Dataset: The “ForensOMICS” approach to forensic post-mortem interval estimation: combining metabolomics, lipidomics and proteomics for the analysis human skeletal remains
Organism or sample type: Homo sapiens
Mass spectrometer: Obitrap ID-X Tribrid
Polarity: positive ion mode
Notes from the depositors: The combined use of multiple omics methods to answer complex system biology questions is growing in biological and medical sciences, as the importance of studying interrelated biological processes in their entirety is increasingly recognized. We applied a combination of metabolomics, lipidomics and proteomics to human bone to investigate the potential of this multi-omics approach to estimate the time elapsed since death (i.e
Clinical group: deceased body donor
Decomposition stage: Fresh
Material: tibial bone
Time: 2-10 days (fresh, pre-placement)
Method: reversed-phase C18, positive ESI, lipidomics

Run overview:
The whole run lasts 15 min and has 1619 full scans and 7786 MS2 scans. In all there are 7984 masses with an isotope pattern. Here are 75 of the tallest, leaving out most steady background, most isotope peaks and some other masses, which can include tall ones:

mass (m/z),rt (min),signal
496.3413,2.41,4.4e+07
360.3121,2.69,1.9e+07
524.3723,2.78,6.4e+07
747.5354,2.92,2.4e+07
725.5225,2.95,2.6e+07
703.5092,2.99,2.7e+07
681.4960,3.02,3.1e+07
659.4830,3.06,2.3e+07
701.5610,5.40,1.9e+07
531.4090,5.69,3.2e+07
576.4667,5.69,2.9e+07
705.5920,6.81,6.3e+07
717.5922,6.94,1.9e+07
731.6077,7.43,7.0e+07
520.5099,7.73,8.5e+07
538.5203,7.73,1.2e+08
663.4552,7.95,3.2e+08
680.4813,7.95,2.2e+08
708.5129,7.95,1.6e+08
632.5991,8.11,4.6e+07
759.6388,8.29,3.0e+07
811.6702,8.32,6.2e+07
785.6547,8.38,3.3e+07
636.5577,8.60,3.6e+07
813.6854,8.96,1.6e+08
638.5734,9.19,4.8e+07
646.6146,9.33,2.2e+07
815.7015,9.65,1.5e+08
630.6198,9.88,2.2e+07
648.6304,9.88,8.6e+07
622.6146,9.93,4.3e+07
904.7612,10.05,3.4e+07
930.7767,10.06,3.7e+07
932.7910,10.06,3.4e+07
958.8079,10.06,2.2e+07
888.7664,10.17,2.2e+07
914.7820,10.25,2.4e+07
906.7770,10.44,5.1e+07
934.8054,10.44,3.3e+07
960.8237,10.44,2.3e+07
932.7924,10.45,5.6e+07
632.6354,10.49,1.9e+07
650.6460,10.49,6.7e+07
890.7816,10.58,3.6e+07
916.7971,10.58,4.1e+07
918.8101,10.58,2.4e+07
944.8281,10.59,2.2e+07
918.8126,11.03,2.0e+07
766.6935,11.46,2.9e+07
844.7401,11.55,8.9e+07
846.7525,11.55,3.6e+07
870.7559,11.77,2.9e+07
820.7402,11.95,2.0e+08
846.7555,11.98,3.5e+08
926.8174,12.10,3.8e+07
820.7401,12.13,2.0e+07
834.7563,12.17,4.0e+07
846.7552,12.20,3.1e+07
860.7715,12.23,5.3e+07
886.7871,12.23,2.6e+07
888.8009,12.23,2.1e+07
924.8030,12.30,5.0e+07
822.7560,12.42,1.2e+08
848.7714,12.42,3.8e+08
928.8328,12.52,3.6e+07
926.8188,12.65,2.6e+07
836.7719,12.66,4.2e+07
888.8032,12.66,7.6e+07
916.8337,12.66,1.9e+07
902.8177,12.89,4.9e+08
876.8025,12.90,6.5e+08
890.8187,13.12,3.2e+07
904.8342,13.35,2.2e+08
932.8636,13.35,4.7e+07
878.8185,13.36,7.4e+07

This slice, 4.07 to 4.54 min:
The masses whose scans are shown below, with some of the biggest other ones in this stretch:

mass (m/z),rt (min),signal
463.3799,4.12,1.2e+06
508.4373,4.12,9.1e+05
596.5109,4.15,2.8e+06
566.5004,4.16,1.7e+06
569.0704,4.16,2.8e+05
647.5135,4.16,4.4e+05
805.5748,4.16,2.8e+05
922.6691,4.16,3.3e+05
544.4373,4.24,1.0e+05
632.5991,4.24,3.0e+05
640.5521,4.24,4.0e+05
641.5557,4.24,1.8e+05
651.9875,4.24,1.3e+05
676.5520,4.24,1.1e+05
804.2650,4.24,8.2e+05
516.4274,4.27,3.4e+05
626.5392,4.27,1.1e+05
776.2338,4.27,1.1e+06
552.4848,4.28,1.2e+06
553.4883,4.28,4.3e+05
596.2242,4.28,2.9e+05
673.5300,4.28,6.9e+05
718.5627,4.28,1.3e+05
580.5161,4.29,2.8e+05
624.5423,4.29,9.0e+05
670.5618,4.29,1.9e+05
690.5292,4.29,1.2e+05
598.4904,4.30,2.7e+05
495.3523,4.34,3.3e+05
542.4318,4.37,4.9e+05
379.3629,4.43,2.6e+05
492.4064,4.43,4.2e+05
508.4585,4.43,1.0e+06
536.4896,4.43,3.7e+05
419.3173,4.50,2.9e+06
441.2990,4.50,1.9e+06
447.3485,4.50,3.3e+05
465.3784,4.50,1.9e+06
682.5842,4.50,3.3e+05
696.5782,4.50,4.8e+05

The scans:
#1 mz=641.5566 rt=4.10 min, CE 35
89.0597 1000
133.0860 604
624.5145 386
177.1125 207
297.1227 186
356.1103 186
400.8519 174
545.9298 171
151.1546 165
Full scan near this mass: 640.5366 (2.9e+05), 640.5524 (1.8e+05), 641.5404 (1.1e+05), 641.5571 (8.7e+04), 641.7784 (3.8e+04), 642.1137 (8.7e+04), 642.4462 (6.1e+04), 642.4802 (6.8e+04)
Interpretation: Small ions: 89.0597 C4H9O2+. Often a marker: 89.0597 (polyethylene glycol unit); isomers are possible. The spectrum may be mixed.

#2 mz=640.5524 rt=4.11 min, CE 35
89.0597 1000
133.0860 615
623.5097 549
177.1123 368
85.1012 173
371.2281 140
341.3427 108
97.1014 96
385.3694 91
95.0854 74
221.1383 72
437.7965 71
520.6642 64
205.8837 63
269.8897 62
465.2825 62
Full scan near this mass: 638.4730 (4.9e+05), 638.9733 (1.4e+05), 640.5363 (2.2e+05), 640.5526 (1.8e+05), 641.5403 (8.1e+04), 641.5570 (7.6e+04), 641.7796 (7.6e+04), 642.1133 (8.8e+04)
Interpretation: Small ions: 97.1014 C7H13+, 95.0854 C7H11+, 89.0597 C4H9O2+, 85.1012 C6H13+. Often a marker: 89.0597 (polyethylene glycol unit); isomers are possible. The spectrum may be mixed.

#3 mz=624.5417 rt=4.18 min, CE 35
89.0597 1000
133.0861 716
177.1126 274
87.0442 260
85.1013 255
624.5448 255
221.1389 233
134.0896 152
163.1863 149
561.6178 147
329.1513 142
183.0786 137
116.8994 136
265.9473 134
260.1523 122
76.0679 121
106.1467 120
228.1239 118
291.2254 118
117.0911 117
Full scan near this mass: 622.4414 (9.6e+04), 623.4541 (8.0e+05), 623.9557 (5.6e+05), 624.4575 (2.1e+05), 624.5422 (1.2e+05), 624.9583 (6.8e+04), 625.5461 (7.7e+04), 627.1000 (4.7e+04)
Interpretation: C34H74NO8+; most likely C34H70O8 as [M+NH4]+. No structure assigned. The spectrum may be mixed.
Fragment ions:
- 85.1013 C6H13+
- 87.0442 C4H7O2+
- 117.0911 C6H13O2+
- 228.1239 C11H18NO4+
- 624.5448 C34H74NO8+ precursor

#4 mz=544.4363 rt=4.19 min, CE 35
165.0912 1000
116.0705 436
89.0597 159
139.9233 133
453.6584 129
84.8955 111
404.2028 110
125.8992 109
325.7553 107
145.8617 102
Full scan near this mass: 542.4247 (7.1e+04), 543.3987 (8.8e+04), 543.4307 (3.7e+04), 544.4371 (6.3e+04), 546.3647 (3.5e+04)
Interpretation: Best ion formula, uncertain: C34H58NO4+.
Fragment ions:
- 116.0705 C5H10NO2+
- 165.0912 C10H13O2+

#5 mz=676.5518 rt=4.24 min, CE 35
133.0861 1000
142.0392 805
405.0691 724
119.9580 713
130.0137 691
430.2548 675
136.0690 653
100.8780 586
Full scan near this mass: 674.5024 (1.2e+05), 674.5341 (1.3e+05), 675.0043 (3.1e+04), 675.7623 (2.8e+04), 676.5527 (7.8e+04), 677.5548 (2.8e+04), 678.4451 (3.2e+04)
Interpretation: Best ion formula, uncertain: C41H74NO6+. A better scan would help confirm this. Some main peaks are unassigned, so the spectrum may be mixed.

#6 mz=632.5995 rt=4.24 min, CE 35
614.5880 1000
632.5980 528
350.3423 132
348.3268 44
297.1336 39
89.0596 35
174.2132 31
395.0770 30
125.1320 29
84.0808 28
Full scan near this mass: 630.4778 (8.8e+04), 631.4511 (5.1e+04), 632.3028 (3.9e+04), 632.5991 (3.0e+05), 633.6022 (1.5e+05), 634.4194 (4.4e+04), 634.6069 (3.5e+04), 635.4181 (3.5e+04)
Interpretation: Composition C41H78NO3+; not identified further.
Fragment ions:
- 348.3268 C23H42NO+
- 350.3423 C23H44NO+
- 614.5880 C41H76NO2+ (loss of H2O)
- 632.5980 C41H78NO3+ precursor
Chance of each structure for C41H77NO3 [M+H]+:
- CCCCCCCCC=CCCCCCCCC(=O)C(C)(C(=O)CCCCCCCC=CCCCCCCCC)N(C)C(C)O, p=0.07
- CCCCCCCCC=CCCCCCCCC(=O)C(C)(C(=O)CCCCCCCC=CCCCCCCCC)C(C)(O)CN, p=0.03
- something else, p=0.90

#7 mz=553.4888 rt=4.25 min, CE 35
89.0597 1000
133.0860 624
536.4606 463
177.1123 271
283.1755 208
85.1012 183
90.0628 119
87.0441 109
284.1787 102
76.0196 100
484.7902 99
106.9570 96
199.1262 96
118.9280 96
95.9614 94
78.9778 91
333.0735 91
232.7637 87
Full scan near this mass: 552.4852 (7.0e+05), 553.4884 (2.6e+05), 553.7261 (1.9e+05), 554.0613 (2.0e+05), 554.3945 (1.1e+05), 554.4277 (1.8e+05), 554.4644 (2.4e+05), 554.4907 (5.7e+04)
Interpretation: Tentatively CCCCCCCCCCCCCCCCCCOCCOCCOCCOCCOCCOCCO or a related isomer (C30H62O7, [M+NH4]+). What was isolated is the M+1 isotope of that ion. The spectrum may be mixed.

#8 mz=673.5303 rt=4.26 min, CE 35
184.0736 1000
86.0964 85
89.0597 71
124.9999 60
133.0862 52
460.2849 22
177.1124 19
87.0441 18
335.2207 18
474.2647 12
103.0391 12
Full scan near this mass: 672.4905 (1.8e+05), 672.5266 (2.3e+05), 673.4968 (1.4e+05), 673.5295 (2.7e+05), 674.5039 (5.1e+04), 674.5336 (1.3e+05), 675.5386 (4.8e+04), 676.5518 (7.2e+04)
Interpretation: [M+H]+ of SM 32:2;O2, C37H73N2O6P (rule-based lipid annotation).
Fragment ions:
- 86.0964 C5H12N+
- 124.9999 C2H6O4P+
- 184.0736 C5H15NO4P+

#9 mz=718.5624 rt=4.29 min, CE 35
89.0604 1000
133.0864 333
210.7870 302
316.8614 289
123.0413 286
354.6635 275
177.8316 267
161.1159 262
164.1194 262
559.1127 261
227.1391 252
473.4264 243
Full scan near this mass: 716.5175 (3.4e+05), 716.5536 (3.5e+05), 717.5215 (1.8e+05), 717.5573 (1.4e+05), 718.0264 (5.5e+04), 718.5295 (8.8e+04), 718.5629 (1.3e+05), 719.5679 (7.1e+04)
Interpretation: Best ion formula, uncertain: C41H77NNaO7+. Another ion of the same compound would help confirm this. The spectrum may be mixed.

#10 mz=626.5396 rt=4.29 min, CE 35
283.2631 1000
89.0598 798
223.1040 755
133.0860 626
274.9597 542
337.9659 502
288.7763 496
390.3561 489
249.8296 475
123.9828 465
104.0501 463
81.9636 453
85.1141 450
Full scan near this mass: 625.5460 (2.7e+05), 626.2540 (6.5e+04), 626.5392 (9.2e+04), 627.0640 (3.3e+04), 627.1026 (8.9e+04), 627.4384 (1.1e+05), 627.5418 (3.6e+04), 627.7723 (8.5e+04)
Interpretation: Composition C37H72NO6+; not identified further. A better scan would help confirm this. The spectrum may be mixed.

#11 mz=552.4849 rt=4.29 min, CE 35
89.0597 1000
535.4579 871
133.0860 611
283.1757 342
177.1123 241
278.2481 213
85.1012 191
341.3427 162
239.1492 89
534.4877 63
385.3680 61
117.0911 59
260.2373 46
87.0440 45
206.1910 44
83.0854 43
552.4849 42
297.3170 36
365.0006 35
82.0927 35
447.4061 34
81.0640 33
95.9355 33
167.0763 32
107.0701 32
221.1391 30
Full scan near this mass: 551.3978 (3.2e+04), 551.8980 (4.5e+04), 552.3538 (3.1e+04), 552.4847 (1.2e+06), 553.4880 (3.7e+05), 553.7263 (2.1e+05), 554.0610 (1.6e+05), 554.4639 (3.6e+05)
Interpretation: Composition C30H66NO7+; not identified further. Class: Organooxygen compounds.
Fragment ions:
- 83.0854 C6H11+
- 85.1012 C6H13+
- 87.0440 C4H7O2+
- 117.0911 C6H13O2+
- 206.1910 C14H24N+
- 239.1492 C10H23O6+
- 260.2373 C18H30N+
- 278.2481 C18H32NO+
- 283.1757 C12H27O7+
- 535.4579 C30H63O7+ (loss of NH3)
- 552.4849 C30H66NO7+ precursor

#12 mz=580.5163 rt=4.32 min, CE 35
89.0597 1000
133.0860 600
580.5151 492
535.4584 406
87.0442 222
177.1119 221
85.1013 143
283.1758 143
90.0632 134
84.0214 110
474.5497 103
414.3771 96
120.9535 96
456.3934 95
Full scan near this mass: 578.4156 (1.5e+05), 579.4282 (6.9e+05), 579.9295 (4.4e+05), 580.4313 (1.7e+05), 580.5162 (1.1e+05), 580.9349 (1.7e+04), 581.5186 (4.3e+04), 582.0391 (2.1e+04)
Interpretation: C32H70NO7+; most likely C32H66O7 as [M+NH4]+. No structure assigned. The spectrum may be mixed.
Fragment ions:
- 85.1013 C6H13+
- 87.0442 C4H7O2+
- 283.1758 C12H27O7+
- 535.4584 C30H63O7+ (loss of C2H7N)
- 580.5151 C32H70NO7+ precursor
Chance of each structure for C32H66O7 [M+NH4]+:
- CCCCCCCCCCCCCCCCCCCCOCCOCCOCCOCCOCCOCCO (in silico), p=0.16
- CCCCCCCCCCCCCCCCCCOCCOCCOCCOCCOCCOCCOCC, p=0.03
- something else, p=0.81

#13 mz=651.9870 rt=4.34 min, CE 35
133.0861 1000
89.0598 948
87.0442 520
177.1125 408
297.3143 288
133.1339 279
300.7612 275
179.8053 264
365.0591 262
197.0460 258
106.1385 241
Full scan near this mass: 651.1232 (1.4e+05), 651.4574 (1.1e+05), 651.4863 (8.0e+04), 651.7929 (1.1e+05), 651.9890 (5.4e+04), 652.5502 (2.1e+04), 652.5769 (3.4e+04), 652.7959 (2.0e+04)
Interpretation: Small ions: 133.1339 C6H17N2O+, 89.0598 C4H9O2+, 87.0442 C4H7O2+. Often a marker: 89.0598 (polyethylene glycol unit); isomers are possible. The spectrum may be mixed.

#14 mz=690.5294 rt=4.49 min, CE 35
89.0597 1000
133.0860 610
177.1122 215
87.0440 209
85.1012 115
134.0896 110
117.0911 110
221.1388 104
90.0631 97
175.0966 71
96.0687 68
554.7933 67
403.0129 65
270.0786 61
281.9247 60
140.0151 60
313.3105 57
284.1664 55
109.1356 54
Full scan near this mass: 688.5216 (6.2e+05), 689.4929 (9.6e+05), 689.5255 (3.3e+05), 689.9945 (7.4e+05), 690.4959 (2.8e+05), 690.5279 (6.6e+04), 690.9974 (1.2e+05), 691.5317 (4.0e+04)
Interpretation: Best ion formula, uncertain: C39H73NNaO7+. Another ion of the same compound would help confirm this. The spectrum may be mixed.
Fragment ions:
- 85.1012 C6H13+
- 87.0440 C4H7O2+
- 117.0911 C6H13O2+
- 175.0966 C8H15O4+
- 313.3105 C20H41O2+

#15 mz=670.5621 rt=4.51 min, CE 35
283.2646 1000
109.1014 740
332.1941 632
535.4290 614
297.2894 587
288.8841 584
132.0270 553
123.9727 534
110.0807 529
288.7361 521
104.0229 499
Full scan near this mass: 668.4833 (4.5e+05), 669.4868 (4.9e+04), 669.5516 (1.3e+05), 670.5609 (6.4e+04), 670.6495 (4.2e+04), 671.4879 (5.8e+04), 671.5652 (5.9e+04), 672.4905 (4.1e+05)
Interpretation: Best ion formula, uncertain: C39H76NO7+. Some main peaks are unassigned, so the spectrum may be mixed.

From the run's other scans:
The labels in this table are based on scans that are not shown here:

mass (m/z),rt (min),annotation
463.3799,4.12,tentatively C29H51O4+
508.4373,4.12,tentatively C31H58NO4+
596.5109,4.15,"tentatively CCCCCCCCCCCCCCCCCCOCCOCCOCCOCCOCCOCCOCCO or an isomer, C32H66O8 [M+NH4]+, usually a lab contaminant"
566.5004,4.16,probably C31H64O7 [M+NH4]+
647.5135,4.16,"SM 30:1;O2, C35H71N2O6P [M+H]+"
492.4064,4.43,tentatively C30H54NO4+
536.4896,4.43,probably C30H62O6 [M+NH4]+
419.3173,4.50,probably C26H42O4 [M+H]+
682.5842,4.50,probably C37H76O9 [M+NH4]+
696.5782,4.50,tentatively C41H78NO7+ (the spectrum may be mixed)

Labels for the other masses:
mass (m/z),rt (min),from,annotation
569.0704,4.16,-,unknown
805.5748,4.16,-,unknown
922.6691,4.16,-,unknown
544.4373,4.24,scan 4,tentatively C34H58NO4+
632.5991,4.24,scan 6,C41H78NO3+
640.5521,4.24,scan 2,unknown
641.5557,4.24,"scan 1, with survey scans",probably an isotope peak of 640.5521
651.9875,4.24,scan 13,unknown
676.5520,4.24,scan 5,tentatively C41H74NO6+ (the spectrum may be mixed)
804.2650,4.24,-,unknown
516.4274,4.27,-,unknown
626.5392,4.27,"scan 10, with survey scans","probably an isotope peak of 624.5423, and not the ion that its scan alone suggests"
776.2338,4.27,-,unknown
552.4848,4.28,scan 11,"C30H66NO7+, in a PEG-type series, so probably a contaminant"
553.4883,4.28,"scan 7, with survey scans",probably an isotope peak of 552.4848
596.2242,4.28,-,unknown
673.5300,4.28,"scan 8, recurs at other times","SM 32:2;O2, C37H73N2O6P [M+H]+ (perhaps background, or a peak's tail)"
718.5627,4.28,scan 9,tentatively C41H77NNaO7+ (the spectrum may be mixed)
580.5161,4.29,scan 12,probably C32H66O7 [M+NH4]+ (the spectrum may be mixed)
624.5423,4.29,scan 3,probably C34H70O8 [M+NH4]+ (the spectrum may be mixed)
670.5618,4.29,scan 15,tentatively C39H76NO7+ (the spectrum may be mixed)
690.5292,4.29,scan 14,tentatively C39H73NNaO7+ (the spectrum may be mixed)
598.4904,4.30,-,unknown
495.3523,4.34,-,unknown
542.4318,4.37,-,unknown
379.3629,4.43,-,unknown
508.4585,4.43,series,"likely an ethoxylated polymer, in a series with steps of C2H4O"
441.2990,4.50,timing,probably [M+Na]+ of the molecule that gives 419.3173 (C26H42O4)
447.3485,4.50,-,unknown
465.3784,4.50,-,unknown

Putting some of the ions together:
- At 4.50 min, 2 masses probably come from one molecule, C26H42O4: 419.3173 [M+H]+ and 441.2990 [M+Na]+.